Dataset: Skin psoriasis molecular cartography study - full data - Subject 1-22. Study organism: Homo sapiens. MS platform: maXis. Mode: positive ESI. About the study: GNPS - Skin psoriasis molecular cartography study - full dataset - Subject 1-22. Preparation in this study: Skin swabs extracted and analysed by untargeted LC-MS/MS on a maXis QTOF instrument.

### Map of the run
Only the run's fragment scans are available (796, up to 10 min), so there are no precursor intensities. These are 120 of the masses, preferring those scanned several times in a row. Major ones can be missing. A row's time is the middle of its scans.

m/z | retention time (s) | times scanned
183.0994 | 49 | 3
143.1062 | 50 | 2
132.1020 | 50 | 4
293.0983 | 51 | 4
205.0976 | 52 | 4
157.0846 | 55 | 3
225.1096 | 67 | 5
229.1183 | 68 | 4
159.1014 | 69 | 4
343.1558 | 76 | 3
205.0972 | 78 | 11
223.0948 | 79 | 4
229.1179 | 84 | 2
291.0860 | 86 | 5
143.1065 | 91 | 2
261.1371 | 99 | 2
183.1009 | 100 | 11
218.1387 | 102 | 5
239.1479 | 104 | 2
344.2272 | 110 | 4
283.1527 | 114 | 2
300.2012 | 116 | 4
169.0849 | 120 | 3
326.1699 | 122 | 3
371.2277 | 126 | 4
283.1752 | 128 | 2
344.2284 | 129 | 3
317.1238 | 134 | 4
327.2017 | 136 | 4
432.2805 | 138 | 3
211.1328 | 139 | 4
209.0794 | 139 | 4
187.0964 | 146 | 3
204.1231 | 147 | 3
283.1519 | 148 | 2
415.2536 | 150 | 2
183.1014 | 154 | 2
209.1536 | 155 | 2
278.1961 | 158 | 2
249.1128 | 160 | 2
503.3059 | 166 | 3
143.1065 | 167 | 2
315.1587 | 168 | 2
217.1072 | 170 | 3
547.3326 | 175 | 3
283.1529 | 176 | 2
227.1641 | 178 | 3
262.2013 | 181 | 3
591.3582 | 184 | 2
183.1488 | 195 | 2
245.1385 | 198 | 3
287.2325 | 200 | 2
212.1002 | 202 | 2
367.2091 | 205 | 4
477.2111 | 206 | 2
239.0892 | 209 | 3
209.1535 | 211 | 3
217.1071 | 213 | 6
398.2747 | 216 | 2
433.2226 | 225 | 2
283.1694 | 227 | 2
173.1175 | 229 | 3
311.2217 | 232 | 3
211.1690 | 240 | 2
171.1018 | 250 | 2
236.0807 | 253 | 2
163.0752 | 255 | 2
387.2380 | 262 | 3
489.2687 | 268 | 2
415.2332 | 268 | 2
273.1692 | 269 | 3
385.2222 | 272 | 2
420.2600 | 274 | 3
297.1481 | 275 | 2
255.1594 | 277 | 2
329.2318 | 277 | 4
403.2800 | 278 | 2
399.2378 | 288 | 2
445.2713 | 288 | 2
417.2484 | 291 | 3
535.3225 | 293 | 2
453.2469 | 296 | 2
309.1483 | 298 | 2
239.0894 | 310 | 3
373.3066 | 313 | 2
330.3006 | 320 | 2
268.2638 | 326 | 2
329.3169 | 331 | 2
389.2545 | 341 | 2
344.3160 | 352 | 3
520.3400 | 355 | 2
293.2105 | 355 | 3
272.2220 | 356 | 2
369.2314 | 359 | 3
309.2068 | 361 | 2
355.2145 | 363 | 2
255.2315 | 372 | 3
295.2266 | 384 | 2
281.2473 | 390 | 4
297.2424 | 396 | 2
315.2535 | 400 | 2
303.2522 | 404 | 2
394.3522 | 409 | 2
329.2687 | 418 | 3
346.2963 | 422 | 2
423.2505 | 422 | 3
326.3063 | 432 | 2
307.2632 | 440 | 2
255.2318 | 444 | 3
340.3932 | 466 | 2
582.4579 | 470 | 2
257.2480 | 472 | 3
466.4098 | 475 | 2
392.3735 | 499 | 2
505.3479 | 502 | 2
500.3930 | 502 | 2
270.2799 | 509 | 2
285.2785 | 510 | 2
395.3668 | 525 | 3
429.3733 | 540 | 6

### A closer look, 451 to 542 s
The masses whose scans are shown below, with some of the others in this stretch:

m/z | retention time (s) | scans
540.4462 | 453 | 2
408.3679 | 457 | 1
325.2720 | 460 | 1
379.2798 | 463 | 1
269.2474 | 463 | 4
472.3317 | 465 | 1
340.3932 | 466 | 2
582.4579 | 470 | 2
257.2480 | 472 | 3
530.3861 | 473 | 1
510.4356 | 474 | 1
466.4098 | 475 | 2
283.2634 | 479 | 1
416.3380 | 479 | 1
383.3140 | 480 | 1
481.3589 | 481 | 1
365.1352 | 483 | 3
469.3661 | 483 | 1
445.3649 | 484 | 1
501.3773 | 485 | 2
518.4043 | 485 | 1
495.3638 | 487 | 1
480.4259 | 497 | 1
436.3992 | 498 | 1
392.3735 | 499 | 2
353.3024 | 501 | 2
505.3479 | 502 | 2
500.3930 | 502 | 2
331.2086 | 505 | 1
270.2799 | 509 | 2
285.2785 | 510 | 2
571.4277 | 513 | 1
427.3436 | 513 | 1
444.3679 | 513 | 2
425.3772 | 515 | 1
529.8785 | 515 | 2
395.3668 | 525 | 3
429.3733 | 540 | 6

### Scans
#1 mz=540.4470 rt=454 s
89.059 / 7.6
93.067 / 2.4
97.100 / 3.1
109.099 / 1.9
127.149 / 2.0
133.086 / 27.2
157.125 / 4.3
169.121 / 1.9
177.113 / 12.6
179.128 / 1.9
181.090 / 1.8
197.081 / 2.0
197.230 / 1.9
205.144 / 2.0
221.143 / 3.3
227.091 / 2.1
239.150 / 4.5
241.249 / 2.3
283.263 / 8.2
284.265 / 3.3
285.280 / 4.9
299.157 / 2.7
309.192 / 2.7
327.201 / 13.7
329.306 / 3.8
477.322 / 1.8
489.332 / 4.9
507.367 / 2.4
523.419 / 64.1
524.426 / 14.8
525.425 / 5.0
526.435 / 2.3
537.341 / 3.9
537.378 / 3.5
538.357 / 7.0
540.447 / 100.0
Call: Neutral losses: NH3 to 523.419. Assigned ions: 523.419 C28H59O8+, 327.201 C14H31O8+, 283.263 C18H35O2+. Ion C28H62NO8+, likely [M+NH4]+ of C28H58O8; structure open. Class: Organooxygen compounds.
Candidates for C28H58O8 [M+NH4]+, with the chance of each: CCCCCCCCCCCCCCOCCOCCOCCOCCOCCOCCOCCO, p=46% | other, p=54%

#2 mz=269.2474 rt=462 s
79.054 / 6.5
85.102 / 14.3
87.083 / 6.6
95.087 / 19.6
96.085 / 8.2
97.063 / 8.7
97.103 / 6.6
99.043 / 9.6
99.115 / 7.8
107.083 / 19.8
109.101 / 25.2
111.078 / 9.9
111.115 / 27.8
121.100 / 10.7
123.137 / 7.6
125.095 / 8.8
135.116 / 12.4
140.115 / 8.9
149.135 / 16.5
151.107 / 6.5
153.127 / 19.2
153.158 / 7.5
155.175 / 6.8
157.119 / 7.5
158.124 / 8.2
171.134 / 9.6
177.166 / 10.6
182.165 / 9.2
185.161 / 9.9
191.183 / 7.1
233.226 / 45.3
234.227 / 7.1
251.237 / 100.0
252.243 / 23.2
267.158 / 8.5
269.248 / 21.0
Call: Fragments: 251.237 C17H31O+, 233.226 C17H29+, 109.101 C8H13+. Composition C17H33O2+; not identified further.
Candidates for C17H32O2 [M+H]+, with the chance of each: 6-dodecyloxan-2-one, CCCCCCCCCCCCC1CCCC(=O)O1, p=20% | other, p=80%

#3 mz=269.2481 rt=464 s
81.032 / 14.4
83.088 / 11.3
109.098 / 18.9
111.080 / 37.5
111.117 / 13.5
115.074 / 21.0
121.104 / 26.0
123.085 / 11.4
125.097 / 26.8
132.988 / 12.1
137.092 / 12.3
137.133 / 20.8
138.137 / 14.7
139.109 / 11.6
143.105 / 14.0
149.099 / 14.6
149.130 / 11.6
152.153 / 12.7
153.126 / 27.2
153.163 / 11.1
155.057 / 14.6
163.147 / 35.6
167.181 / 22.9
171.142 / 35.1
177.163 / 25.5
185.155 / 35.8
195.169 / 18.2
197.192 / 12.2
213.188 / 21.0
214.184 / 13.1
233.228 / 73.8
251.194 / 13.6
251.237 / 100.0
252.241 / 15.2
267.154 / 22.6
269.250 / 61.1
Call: Neutral losses: H2O to 251.237, 2 H2O to 233.228. Peaks explained: 251.237 C17H31O+, 233.228 C17H29+, 111.080 C7H11O+. Composition C17H33O2+; not identified further.

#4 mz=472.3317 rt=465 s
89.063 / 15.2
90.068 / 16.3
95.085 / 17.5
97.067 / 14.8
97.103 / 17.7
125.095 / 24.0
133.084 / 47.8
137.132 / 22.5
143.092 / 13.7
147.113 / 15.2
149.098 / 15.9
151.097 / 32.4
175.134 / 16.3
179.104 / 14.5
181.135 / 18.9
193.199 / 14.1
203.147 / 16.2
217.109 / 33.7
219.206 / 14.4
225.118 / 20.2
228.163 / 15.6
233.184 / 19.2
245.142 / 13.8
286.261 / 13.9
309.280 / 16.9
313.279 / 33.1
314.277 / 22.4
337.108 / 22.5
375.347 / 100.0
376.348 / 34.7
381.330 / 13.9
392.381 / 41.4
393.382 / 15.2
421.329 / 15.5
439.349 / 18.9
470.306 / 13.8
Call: Fragments with one fitting formula: 143.092 C5H11N4O+, 137.132 C10H17+, 95.085 C7H11+. Formula: undetermined. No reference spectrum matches.

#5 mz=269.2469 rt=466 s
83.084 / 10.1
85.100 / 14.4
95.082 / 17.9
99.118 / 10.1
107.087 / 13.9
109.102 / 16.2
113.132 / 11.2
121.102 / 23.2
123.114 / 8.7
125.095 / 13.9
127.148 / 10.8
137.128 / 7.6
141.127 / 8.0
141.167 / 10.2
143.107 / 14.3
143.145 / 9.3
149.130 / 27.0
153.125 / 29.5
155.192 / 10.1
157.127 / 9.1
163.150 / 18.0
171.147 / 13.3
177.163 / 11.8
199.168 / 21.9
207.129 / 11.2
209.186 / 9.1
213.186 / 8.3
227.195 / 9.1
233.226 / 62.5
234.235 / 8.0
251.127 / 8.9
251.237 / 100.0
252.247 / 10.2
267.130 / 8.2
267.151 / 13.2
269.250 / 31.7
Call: Fragments: 251.237 C17H31O+, 233.226 C17H29+, 199.168 C12H23O2+. Composition C17H33O2+; not identified further.

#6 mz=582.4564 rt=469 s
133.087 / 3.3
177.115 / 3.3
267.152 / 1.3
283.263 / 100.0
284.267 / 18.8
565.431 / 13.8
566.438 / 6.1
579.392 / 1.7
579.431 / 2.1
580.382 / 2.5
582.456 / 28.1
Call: Neutral losses: NH3 to 565.431. Likely CCCCCCCCCCCCCCCC(=O)OCCOCCOCCOCCOCCOCCOCCO or a close isomer (C30H60O9, [M+NH4]+).

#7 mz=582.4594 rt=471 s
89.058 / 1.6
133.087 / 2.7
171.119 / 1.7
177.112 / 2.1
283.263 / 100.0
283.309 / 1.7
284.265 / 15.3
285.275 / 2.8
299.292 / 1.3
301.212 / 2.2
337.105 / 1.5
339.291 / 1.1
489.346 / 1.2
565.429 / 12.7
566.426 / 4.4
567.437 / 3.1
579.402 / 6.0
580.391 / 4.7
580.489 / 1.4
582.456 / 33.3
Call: Formula: undetermined. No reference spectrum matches.

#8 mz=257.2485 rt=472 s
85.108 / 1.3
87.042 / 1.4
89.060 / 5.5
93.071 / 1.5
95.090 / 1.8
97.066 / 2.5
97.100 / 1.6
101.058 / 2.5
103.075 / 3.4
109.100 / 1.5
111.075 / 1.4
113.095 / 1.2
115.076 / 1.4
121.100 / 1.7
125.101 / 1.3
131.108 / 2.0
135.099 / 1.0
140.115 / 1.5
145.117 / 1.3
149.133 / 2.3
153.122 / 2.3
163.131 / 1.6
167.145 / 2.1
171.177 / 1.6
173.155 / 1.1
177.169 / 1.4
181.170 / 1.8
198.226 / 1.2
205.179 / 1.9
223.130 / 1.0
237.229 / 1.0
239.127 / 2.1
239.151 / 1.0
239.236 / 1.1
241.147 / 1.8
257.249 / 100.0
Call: Tentative composition C16H33O2+.

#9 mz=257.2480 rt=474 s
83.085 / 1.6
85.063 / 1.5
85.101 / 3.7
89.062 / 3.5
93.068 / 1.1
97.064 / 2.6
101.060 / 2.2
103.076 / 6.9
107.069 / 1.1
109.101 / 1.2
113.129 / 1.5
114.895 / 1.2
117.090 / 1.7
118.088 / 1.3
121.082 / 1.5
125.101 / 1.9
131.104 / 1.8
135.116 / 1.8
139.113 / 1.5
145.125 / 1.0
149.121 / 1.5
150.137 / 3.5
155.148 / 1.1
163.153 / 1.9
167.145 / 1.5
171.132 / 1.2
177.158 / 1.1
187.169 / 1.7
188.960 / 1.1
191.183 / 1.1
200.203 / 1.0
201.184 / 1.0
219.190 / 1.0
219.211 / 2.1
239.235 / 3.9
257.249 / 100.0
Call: Neutral losses: C4H8 to 201.184. Composition C16H33O2+; not identified further.

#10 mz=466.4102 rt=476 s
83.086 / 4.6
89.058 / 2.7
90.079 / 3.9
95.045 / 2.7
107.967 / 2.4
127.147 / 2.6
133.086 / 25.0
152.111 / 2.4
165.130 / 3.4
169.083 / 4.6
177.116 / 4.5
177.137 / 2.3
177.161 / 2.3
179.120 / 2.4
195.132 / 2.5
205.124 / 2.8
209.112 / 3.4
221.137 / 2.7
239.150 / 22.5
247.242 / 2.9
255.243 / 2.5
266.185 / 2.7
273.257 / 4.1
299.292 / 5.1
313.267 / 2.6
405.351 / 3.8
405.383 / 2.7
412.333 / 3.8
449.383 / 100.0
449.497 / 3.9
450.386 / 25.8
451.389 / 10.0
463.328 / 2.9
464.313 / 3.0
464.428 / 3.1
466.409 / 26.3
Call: Neutral losses: NH3 to 449.383. Ranked ion formulas (unconfirmed): C29H53N3Na+ 0.80. Top candidate: [M+Na]+ of C29H53N3. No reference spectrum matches.

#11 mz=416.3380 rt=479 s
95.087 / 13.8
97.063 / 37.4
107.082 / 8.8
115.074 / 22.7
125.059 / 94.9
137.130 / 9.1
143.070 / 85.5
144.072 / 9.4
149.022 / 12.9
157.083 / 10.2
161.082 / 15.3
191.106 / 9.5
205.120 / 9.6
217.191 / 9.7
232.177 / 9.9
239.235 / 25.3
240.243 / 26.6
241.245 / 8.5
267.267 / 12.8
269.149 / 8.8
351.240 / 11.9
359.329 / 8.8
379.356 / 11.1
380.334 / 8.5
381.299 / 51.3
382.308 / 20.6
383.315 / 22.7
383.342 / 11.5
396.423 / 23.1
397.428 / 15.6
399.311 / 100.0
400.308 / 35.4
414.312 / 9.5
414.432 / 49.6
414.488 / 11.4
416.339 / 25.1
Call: Composition C23H46NO5+; not identified further.

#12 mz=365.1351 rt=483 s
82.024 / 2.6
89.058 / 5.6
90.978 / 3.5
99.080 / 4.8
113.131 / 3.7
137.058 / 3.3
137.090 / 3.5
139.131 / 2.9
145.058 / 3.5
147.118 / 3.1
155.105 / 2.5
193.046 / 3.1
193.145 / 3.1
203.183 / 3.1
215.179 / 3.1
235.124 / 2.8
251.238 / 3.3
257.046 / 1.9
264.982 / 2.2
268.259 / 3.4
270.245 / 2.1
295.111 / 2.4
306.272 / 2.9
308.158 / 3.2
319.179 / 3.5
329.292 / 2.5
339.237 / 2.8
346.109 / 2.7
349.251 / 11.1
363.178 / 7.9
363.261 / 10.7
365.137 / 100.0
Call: Fragments with one fitting formula: 147.118 C11H15+, 113.131 C8H17+. Formula: undetermined. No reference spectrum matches.

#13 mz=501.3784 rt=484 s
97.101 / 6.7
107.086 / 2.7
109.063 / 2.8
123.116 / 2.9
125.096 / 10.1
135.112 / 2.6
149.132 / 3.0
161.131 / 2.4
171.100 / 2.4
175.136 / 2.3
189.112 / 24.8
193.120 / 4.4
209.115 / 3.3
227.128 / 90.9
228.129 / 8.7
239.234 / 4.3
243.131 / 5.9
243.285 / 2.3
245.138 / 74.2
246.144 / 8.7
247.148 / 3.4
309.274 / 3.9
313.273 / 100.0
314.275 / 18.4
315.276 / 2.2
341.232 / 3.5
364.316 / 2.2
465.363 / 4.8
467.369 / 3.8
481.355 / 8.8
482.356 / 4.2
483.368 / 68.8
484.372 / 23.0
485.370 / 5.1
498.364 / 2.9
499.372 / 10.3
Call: Neutral losses: H2O to 483.368. Fragment formulas: 483.368 C28H51O6+, 313.273 C19H37O3+, 245.138 C12H21O5+, 227.128 C12H19O4+, 189.112 C9H17O4+, 125.096 C8H13O+. Tentative composition C28H53O7+.

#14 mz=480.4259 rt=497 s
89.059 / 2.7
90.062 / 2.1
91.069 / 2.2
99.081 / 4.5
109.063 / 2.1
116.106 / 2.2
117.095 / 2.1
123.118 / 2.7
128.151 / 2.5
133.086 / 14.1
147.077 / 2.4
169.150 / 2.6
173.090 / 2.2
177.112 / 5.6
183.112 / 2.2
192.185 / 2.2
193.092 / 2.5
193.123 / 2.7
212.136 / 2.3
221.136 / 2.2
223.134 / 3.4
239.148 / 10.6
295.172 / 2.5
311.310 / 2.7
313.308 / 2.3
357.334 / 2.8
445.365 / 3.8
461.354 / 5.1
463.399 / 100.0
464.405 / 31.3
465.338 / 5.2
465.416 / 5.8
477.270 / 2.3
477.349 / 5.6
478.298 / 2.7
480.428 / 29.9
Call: Fragments: 463.399 C26H55O6+, 239.148 C10H23O6+, 99.081 C6H11O+. Ion C26H58NO6+, likely [M+NH4]+ of C26H54O6; structure open.
Candidates for C26H54O6 [M+NH4]+, with the chance of each: 2-[2-[2-[2-(2-hexadecoxyethoxy)ethoxy]ethoxy]ethoxy]ethanol, CCCCCCCCCCCCCCCCOCCOCCOCCOCCOCCO, p=46% | other, p=54%

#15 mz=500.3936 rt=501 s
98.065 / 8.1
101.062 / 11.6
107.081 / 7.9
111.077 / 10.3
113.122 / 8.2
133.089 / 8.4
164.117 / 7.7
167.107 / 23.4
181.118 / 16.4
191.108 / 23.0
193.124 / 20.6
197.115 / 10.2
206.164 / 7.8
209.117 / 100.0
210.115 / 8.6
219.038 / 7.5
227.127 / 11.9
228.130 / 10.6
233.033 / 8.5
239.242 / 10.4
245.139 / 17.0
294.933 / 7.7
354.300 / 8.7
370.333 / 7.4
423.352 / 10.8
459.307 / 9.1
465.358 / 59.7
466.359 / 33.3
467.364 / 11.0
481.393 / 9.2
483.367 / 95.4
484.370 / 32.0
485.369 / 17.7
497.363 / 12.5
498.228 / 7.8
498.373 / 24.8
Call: Ion C28H54NO6+, likely [M+NH4]+ of C28H50O6; structure open.

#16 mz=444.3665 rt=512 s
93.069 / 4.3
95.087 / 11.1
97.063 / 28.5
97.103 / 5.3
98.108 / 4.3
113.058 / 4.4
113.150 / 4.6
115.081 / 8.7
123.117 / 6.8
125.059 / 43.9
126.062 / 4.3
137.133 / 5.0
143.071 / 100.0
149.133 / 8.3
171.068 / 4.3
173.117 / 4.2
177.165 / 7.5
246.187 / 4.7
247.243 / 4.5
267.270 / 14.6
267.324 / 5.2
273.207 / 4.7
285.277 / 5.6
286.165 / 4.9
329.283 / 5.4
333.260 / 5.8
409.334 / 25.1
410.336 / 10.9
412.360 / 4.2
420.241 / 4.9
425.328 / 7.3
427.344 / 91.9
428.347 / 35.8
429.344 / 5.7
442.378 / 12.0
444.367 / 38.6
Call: Peaks explained: 427.344 C25H47O5+, 267.270 C18H35O+, 149.133 C11H17+, 143.071 C7H11O3+, 125.059 C7H9O2+, 123.117 C9H15+. Ion C25H50NO5+, likely [M+NH4]+ of C25H46O5; structure open. Class: Fatty Acyls.

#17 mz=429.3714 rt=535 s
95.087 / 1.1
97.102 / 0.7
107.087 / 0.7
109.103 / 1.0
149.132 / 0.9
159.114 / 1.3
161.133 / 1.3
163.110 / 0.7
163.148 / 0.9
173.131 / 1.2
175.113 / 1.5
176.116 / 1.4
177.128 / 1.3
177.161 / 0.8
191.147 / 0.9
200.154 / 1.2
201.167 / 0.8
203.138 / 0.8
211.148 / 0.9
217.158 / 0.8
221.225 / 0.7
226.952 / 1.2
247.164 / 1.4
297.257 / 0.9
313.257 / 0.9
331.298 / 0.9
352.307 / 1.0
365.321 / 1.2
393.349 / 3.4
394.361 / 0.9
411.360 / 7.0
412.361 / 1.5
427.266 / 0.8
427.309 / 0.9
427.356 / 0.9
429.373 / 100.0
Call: Composition C29H49O2+; not identified further.

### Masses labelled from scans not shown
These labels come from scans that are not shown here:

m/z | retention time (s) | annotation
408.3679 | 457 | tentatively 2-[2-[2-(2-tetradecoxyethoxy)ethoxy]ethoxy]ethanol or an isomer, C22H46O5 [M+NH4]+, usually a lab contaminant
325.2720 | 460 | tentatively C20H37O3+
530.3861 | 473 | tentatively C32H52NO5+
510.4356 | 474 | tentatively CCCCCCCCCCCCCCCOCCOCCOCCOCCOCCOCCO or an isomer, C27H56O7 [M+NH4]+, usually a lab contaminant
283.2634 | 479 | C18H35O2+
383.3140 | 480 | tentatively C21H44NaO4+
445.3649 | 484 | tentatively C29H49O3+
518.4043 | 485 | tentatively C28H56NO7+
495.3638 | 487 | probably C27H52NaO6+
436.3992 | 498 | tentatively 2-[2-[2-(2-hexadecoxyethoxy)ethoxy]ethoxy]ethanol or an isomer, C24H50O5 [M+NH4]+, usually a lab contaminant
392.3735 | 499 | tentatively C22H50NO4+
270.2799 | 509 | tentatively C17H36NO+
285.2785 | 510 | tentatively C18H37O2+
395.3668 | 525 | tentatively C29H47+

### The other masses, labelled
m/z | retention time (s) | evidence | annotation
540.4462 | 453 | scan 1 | probably C28H58O8 [M+NH4]+
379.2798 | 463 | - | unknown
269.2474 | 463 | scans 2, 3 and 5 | C17H33O2+
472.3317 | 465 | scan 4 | unknown
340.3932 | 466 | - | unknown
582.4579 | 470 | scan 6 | likely CCCCCCCCCCCCCCCC(=O)OCCOCCOCCOCCOCCOCCOCCO or an isomer, C30H60O9 [M+NH4]+, usually a lab contaminant
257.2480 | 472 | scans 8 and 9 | tentatively C16H33O2+
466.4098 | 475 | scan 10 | unknown
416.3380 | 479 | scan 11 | C23H46NO5+
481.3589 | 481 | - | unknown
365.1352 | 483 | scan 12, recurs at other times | unknown (perhaps background, or a peak's tail)
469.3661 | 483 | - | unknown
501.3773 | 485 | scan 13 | tentatively C28H53O7+
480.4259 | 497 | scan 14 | probably C26H54O6 [M+NH4]+
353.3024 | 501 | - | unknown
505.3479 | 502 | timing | probably [M+Na]+ of the molecule that gives 500.3930 (C28H50O6)
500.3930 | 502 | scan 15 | probably C28H50O6 [M+NH4]+
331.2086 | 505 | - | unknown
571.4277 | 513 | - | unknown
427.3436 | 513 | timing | probably [M+H]+ of the molecule that gives 444.3679 (C25H46O5)
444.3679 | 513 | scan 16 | probably C25H46O5 [M+NH4]+
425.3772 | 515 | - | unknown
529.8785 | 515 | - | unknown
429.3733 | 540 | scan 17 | C29H49O2+

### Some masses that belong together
- At 502 s, 2 masses probably come from one molecule, C28H50O6: 500.3930 [M+NH4]+ and 505.3479 [M+Na]+.
- At 513 s, 2 masses probably come from one molecule, C25H46O5: 444.3679 [M+NH4]+ and 427.3436 [M+H]+.